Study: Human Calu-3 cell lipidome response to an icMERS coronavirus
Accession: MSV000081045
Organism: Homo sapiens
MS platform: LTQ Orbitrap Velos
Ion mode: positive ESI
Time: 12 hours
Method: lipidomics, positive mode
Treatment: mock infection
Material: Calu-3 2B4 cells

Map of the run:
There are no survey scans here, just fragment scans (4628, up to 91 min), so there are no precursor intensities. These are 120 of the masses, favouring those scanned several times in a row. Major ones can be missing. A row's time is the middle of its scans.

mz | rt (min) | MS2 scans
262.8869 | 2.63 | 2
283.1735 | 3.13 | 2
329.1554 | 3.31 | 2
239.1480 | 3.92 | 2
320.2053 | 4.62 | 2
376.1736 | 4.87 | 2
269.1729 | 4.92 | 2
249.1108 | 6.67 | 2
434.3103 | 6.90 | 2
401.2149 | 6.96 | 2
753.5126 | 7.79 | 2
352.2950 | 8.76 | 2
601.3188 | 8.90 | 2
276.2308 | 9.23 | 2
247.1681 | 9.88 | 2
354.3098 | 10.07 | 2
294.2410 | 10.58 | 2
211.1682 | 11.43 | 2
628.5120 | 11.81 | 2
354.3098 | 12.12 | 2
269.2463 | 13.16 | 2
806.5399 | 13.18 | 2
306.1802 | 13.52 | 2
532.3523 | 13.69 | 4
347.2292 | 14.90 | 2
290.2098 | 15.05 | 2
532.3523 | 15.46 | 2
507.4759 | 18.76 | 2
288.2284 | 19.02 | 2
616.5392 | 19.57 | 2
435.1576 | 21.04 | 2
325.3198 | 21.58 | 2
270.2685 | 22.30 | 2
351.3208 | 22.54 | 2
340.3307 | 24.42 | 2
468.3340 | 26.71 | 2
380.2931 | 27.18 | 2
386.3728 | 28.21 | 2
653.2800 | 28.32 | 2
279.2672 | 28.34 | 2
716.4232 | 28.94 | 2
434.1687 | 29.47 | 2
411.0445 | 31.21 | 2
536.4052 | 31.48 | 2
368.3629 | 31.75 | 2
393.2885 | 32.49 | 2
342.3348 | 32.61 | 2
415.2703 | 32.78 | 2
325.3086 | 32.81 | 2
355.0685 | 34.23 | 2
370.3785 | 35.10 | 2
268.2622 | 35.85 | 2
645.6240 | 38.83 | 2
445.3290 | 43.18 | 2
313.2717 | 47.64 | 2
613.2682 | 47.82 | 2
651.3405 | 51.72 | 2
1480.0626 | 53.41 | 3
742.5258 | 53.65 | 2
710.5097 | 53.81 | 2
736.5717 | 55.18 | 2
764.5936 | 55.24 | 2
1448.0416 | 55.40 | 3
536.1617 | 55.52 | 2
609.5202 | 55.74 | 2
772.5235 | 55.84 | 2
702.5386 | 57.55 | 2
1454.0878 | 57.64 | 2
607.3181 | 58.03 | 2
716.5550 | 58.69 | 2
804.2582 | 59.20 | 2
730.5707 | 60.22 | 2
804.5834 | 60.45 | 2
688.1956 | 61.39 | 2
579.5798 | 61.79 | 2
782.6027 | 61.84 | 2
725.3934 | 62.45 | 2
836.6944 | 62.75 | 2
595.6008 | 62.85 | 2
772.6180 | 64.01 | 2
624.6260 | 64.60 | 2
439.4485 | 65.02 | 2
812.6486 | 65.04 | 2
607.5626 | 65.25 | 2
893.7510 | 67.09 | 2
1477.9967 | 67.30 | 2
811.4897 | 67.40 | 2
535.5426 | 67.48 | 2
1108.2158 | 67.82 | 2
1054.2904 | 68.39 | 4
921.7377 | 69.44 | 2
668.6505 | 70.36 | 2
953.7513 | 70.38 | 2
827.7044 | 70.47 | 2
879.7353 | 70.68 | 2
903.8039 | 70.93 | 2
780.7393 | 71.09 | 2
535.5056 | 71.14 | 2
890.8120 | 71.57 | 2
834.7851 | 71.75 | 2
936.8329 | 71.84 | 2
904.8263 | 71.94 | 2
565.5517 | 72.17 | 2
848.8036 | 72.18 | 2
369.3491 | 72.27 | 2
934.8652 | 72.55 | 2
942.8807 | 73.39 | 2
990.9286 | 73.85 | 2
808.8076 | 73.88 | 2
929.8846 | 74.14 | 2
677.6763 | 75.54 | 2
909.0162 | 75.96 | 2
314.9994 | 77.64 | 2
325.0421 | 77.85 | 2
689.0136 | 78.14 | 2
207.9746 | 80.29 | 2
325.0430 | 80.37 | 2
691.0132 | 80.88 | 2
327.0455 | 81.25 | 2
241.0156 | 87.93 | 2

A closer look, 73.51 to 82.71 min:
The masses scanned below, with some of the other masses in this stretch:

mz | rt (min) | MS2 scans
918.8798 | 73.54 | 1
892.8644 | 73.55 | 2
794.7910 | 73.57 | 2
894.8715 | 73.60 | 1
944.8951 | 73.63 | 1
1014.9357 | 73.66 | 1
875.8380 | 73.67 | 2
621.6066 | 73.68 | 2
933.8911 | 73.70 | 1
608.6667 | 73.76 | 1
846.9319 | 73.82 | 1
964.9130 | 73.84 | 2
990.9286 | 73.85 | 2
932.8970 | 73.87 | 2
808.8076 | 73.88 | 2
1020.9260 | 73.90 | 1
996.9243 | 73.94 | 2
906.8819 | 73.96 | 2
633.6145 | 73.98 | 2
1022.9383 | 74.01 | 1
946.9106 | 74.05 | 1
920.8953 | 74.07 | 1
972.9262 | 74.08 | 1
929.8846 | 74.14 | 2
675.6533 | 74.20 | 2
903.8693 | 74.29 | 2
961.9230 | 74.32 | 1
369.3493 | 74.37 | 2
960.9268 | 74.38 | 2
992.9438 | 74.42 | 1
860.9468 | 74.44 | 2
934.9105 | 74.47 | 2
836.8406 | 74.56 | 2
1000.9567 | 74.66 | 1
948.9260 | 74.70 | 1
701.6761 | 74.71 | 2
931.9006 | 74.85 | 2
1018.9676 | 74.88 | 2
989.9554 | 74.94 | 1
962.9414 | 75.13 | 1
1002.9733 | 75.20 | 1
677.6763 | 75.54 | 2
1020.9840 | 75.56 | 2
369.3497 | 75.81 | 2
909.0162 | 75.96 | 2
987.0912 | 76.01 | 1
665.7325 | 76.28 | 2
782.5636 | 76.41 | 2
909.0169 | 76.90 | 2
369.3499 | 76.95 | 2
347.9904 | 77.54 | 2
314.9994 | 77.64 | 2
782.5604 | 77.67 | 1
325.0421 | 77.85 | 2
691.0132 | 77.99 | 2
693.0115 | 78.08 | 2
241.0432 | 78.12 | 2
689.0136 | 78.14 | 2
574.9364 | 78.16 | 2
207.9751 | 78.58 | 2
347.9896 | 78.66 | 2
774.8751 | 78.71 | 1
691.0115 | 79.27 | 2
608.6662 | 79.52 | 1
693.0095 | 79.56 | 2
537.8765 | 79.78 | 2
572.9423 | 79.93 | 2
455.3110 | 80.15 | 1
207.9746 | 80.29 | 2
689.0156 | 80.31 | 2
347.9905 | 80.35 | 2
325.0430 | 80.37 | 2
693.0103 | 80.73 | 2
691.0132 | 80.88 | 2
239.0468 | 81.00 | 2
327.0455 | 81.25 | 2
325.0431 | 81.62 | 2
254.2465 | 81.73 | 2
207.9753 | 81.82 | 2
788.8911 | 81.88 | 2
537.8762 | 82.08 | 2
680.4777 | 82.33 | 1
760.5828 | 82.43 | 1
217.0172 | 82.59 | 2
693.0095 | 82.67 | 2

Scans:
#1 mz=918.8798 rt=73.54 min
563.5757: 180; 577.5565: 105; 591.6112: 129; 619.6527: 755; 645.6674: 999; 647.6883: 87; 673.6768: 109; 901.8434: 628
Tentative composition C59H116NO5+. This scan alone may not settle the call.

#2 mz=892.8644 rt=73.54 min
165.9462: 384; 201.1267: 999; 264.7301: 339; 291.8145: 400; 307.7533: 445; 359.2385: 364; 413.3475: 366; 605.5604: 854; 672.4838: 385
Tentative composition C57H114NO5+.

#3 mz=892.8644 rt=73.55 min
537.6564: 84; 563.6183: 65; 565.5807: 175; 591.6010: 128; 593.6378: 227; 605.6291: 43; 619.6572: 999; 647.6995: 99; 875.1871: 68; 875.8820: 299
Tentative composition C57H114NO5+. This scan alone may not settle the call.

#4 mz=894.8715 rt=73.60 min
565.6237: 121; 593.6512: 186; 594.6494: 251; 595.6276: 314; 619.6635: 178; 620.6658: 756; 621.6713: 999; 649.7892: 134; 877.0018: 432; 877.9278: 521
Tentative composition C57H114NO5+. What was isolated is the M+2 isotope of that ion.

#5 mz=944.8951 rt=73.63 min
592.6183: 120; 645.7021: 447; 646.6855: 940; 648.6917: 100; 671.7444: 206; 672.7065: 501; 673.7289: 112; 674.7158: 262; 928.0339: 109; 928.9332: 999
Tentative composition C61H118NO5+.

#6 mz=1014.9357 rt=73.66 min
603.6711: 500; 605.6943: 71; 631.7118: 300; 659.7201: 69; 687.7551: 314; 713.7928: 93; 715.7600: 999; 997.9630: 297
Tentative composition C65H124NO6+.

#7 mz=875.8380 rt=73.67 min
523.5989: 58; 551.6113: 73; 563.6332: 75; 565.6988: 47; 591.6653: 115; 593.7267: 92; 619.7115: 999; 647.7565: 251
Ion C57H111O5+, likely [M+H]+ of C57H110O5; structure open. This scan alone may not settle the call.
Peak formulas, by exact mass: 551.6113: C38H79O+ | 619.7115: C44H91+

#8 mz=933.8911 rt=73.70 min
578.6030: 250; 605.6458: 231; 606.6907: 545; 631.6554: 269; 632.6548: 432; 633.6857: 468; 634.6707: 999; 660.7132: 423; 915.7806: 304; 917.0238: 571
Tentative composition C59H117N2O5+. This scan alone may not settle the call.

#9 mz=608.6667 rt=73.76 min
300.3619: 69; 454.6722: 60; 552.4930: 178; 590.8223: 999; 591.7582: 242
Tentative composition C41H86NO+.

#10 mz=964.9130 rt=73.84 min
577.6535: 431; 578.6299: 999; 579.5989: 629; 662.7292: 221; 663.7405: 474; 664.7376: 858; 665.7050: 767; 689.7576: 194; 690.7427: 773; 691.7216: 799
Tentative composition C61H120NO6+. What was isolated is the M+2 isotope of that ion.

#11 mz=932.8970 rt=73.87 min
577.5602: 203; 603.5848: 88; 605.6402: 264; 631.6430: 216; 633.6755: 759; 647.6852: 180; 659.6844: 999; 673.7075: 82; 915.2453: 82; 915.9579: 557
Tentative composition C60H118NO5+. This scan alone may not settle the call.

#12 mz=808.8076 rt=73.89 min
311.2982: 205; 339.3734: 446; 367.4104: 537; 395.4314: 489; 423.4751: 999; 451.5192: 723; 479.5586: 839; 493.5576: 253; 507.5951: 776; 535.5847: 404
Tentative composition C52H106NO4+. This scan alone may not settle the call. Some main peaks are unassigned, so the spectrum may be mixed.

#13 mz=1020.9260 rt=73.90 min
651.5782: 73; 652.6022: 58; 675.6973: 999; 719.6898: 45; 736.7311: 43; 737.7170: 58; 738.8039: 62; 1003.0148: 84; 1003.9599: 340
Tentative composition C67H122NO5+.
Peak formulas, by exact mass: 652.6022: C44H78NO2+ | 675.6973: C46H91O2+ | 719.6898: C47H91O4+ | 736.7311: C51H94NO+ | 737.7170: C51H93O2+

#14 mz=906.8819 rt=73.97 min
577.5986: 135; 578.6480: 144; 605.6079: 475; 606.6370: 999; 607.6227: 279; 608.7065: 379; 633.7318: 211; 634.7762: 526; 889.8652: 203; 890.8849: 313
Tentative composition C58H116NO5+. This scan alone may not settle the call.

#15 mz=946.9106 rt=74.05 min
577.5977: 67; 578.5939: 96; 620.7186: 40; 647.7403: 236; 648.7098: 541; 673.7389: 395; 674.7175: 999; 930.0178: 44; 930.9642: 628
Tentative composition C61H120NO5+. This scan alone may not settle the call.

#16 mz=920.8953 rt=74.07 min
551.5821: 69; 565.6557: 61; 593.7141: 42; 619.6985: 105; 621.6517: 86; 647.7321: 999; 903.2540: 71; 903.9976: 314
Tentative composition C59H118NO5+. This scan alone may not settle the call.
Peak formulas, by exact mass: 621.6517: C42H85O2+

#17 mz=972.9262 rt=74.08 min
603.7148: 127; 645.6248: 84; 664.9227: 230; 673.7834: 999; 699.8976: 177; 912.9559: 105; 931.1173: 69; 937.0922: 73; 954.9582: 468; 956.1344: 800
Tentative composition C63H122NO5+. This scan alone may not settle the call.

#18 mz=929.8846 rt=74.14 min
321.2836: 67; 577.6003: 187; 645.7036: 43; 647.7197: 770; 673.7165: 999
Tentative composition C61H117O5+. This scan alone may not settle the call.

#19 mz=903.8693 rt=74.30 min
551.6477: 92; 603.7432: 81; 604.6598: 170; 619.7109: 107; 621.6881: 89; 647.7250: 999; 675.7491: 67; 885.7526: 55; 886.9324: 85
Tentative composition C59H115O5+. This scan alone may not settle the call.

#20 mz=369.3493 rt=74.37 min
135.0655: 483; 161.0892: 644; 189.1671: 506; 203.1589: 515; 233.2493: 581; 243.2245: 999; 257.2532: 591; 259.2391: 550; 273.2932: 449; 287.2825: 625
The ion is C27H45+. This scan alone may not settle the call. Some main peaks are unassigned, so the spectrum may be mixed.

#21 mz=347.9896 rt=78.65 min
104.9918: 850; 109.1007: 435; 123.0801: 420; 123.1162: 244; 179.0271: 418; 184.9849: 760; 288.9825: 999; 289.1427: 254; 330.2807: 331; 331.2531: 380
Small ions: 123.1162 C9H15+, 123.0801 C8H11O+, 109.1007 C8H13+. Formula: undetermined. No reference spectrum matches.

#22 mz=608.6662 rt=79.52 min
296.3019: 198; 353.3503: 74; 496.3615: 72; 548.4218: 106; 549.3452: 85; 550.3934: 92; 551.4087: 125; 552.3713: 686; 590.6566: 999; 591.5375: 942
Likely inorganic or metal-containing ion.

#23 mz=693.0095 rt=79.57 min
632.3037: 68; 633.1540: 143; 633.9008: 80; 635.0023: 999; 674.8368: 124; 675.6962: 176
Likely inorganic or metal-containing ion. This scan alone may not settle the call.

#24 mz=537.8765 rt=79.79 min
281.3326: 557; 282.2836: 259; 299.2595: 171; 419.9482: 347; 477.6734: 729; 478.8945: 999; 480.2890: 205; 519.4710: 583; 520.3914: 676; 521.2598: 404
Likely inorganic or metal-containing ion. This scan alone may not settle the call.

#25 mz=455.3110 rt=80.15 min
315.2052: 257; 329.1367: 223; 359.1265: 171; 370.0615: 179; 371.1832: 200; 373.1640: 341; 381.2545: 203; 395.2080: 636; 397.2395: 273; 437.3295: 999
Tentative composition C27H44NaO4+. This ion alone may not settle the call.

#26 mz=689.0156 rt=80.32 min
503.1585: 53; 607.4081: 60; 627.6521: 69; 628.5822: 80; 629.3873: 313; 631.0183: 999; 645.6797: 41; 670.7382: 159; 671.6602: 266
Likely inorganic or metal-containing ion. This scan alone may not settle the call.

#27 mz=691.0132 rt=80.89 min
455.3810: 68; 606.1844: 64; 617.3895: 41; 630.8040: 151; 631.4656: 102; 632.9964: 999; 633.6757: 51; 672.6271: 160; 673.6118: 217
Likely inorganic or metal-containing ion. This scan alone may not settle the call.

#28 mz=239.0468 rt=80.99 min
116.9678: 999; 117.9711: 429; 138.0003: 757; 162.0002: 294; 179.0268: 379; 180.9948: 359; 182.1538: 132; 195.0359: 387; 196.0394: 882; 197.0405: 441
Likely inorganic or metal-containing ion. This scan alone may not settle the call.

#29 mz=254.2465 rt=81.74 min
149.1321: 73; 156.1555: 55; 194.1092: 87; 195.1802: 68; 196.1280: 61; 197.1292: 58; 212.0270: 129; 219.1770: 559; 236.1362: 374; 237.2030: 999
The ion is C16H32NO+. This scan alone may not settle the call. Some main peaks are unassigned, so the spectrum may be mixed.

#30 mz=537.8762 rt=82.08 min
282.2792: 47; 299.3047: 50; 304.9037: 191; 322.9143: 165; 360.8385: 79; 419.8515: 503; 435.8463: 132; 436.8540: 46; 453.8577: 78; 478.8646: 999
Likely inorganic or metal-containing ion.

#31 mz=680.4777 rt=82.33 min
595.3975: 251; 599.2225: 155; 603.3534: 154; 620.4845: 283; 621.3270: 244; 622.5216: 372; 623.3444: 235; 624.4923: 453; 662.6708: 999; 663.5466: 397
Tentative composition C42H67NO4P+. This ion alone may not settle the call.

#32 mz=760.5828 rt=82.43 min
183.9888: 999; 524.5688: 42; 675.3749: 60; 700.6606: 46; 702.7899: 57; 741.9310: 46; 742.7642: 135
Tentative composition C42H83NO8P+. This scan alone may not settle the call.

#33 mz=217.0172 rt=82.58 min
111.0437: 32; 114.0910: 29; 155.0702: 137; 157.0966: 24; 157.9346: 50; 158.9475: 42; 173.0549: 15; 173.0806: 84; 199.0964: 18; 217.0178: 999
Small ions: 111.0437 C6H7O2+. Formula: undetermined. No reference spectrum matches.

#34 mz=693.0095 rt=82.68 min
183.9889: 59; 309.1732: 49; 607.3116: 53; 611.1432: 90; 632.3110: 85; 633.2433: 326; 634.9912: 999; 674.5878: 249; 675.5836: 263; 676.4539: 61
Likely inorganic or metal-containing ion. This scan alone may not settle the call.

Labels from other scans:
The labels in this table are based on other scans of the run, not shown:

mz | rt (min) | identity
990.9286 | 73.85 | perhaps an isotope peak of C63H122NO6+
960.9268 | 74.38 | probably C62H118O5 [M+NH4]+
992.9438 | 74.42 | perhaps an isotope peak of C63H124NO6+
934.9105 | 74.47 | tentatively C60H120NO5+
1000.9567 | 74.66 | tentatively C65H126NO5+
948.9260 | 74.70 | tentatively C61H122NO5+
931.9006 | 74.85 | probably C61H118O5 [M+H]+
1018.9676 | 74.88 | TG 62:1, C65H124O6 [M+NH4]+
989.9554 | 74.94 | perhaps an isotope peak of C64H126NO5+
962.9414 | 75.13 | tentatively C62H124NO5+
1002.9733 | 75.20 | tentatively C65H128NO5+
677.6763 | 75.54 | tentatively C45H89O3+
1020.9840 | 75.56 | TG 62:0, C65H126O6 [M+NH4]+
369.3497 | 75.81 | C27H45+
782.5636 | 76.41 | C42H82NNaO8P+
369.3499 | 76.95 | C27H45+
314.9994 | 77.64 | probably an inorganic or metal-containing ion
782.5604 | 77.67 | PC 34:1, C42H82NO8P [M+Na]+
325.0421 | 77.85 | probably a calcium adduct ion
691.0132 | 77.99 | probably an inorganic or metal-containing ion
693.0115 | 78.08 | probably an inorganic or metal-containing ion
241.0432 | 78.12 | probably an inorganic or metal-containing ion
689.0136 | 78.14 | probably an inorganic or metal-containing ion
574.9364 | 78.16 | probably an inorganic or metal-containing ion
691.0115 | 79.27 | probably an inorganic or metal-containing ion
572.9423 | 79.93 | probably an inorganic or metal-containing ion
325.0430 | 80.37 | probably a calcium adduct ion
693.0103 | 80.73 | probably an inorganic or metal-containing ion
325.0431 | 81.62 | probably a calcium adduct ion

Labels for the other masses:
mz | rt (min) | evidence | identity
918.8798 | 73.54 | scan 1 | tentatively C59H116NO5+
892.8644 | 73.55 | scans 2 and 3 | tentatively C57H114NO5+
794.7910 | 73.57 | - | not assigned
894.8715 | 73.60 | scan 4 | perhaps an isotope peak of C57H114NO5+
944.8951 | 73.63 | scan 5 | tentatively C61H118NO5+
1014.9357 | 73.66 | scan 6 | tentatively C65H124NO6+
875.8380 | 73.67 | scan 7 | probably C57H110O5 [M+H]+
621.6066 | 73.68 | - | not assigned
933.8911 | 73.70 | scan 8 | tentatively C59H117N2O5+
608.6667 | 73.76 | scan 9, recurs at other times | tentatively C41H86NO+ (perhaps background, or a peak's tail)
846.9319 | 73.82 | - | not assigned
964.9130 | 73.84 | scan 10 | perhaps an isotope peak of C61H120NO6+
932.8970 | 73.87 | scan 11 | tentatively C60H118NO5+
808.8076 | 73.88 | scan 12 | tentatively C52H106NO4+ (the spectrum may be mixed)
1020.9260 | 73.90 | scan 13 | tentatively C67H122NO5+
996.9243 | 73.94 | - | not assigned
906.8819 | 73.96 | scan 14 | tentatively C58H116NO5+
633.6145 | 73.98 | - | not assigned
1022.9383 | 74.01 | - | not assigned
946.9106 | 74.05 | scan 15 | tentatively C61H120NO5+
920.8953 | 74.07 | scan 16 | tentatively C59H118NO5+
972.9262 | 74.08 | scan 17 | tentatively C63H122NO5+
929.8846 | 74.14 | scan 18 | tentatively C61H117O5+
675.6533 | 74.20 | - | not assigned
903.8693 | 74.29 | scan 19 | tentatively C59H115O5+
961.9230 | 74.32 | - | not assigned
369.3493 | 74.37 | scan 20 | probably C27H45+ (the spectrum may be mixed)
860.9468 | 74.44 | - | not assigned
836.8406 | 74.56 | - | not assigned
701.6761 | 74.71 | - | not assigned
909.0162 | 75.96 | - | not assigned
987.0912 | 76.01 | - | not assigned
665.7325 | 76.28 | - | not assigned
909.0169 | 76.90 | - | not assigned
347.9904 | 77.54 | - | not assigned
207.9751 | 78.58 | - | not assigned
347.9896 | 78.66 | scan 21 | not assigned
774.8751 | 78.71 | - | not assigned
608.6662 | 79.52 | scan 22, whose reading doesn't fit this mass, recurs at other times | not assigned (perhaps background, or a peak's tail)
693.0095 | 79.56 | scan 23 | probably an inorganic or metal-containing ion
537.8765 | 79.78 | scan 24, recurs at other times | probably an inorganic or metal-containing ion (perhaps background, or a peak's tail)
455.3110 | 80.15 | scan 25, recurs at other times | tentatively C27H44NaO4+ (perhaps background, or a peak's tail)
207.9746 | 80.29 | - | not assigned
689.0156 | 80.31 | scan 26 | probably an inorganic or metal-containing ion
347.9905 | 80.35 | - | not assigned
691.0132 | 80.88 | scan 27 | probably an inorganic or metal-containing ion
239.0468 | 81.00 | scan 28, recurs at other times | probably an inorganic or metal-containing ion (perhaps background, or a peak's tail)
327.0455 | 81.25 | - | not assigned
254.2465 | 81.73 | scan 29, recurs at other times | probably C16H32NO+ (the spectrum may be mixed) (perhaps background, or a peak's tail)
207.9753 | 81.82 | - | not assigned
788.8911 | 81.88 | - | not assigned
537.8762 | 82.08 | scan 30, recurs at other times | probably an inorganic or metal-containing ion (perhaps background, or a peak's tail)
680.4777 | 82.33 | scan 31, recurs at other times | tentatively C42H67NO4P+ (perhaps background, or a peak's tail)
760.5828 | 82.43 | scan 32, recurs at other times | tentatively C42H83NO8P+ (perhaps background, or a peak's tail)
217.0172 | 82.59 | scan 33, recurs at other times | not assigned (perhaps background, or a peak's tail)
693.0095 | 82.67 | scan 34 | probably an inorganic or metal-containing ion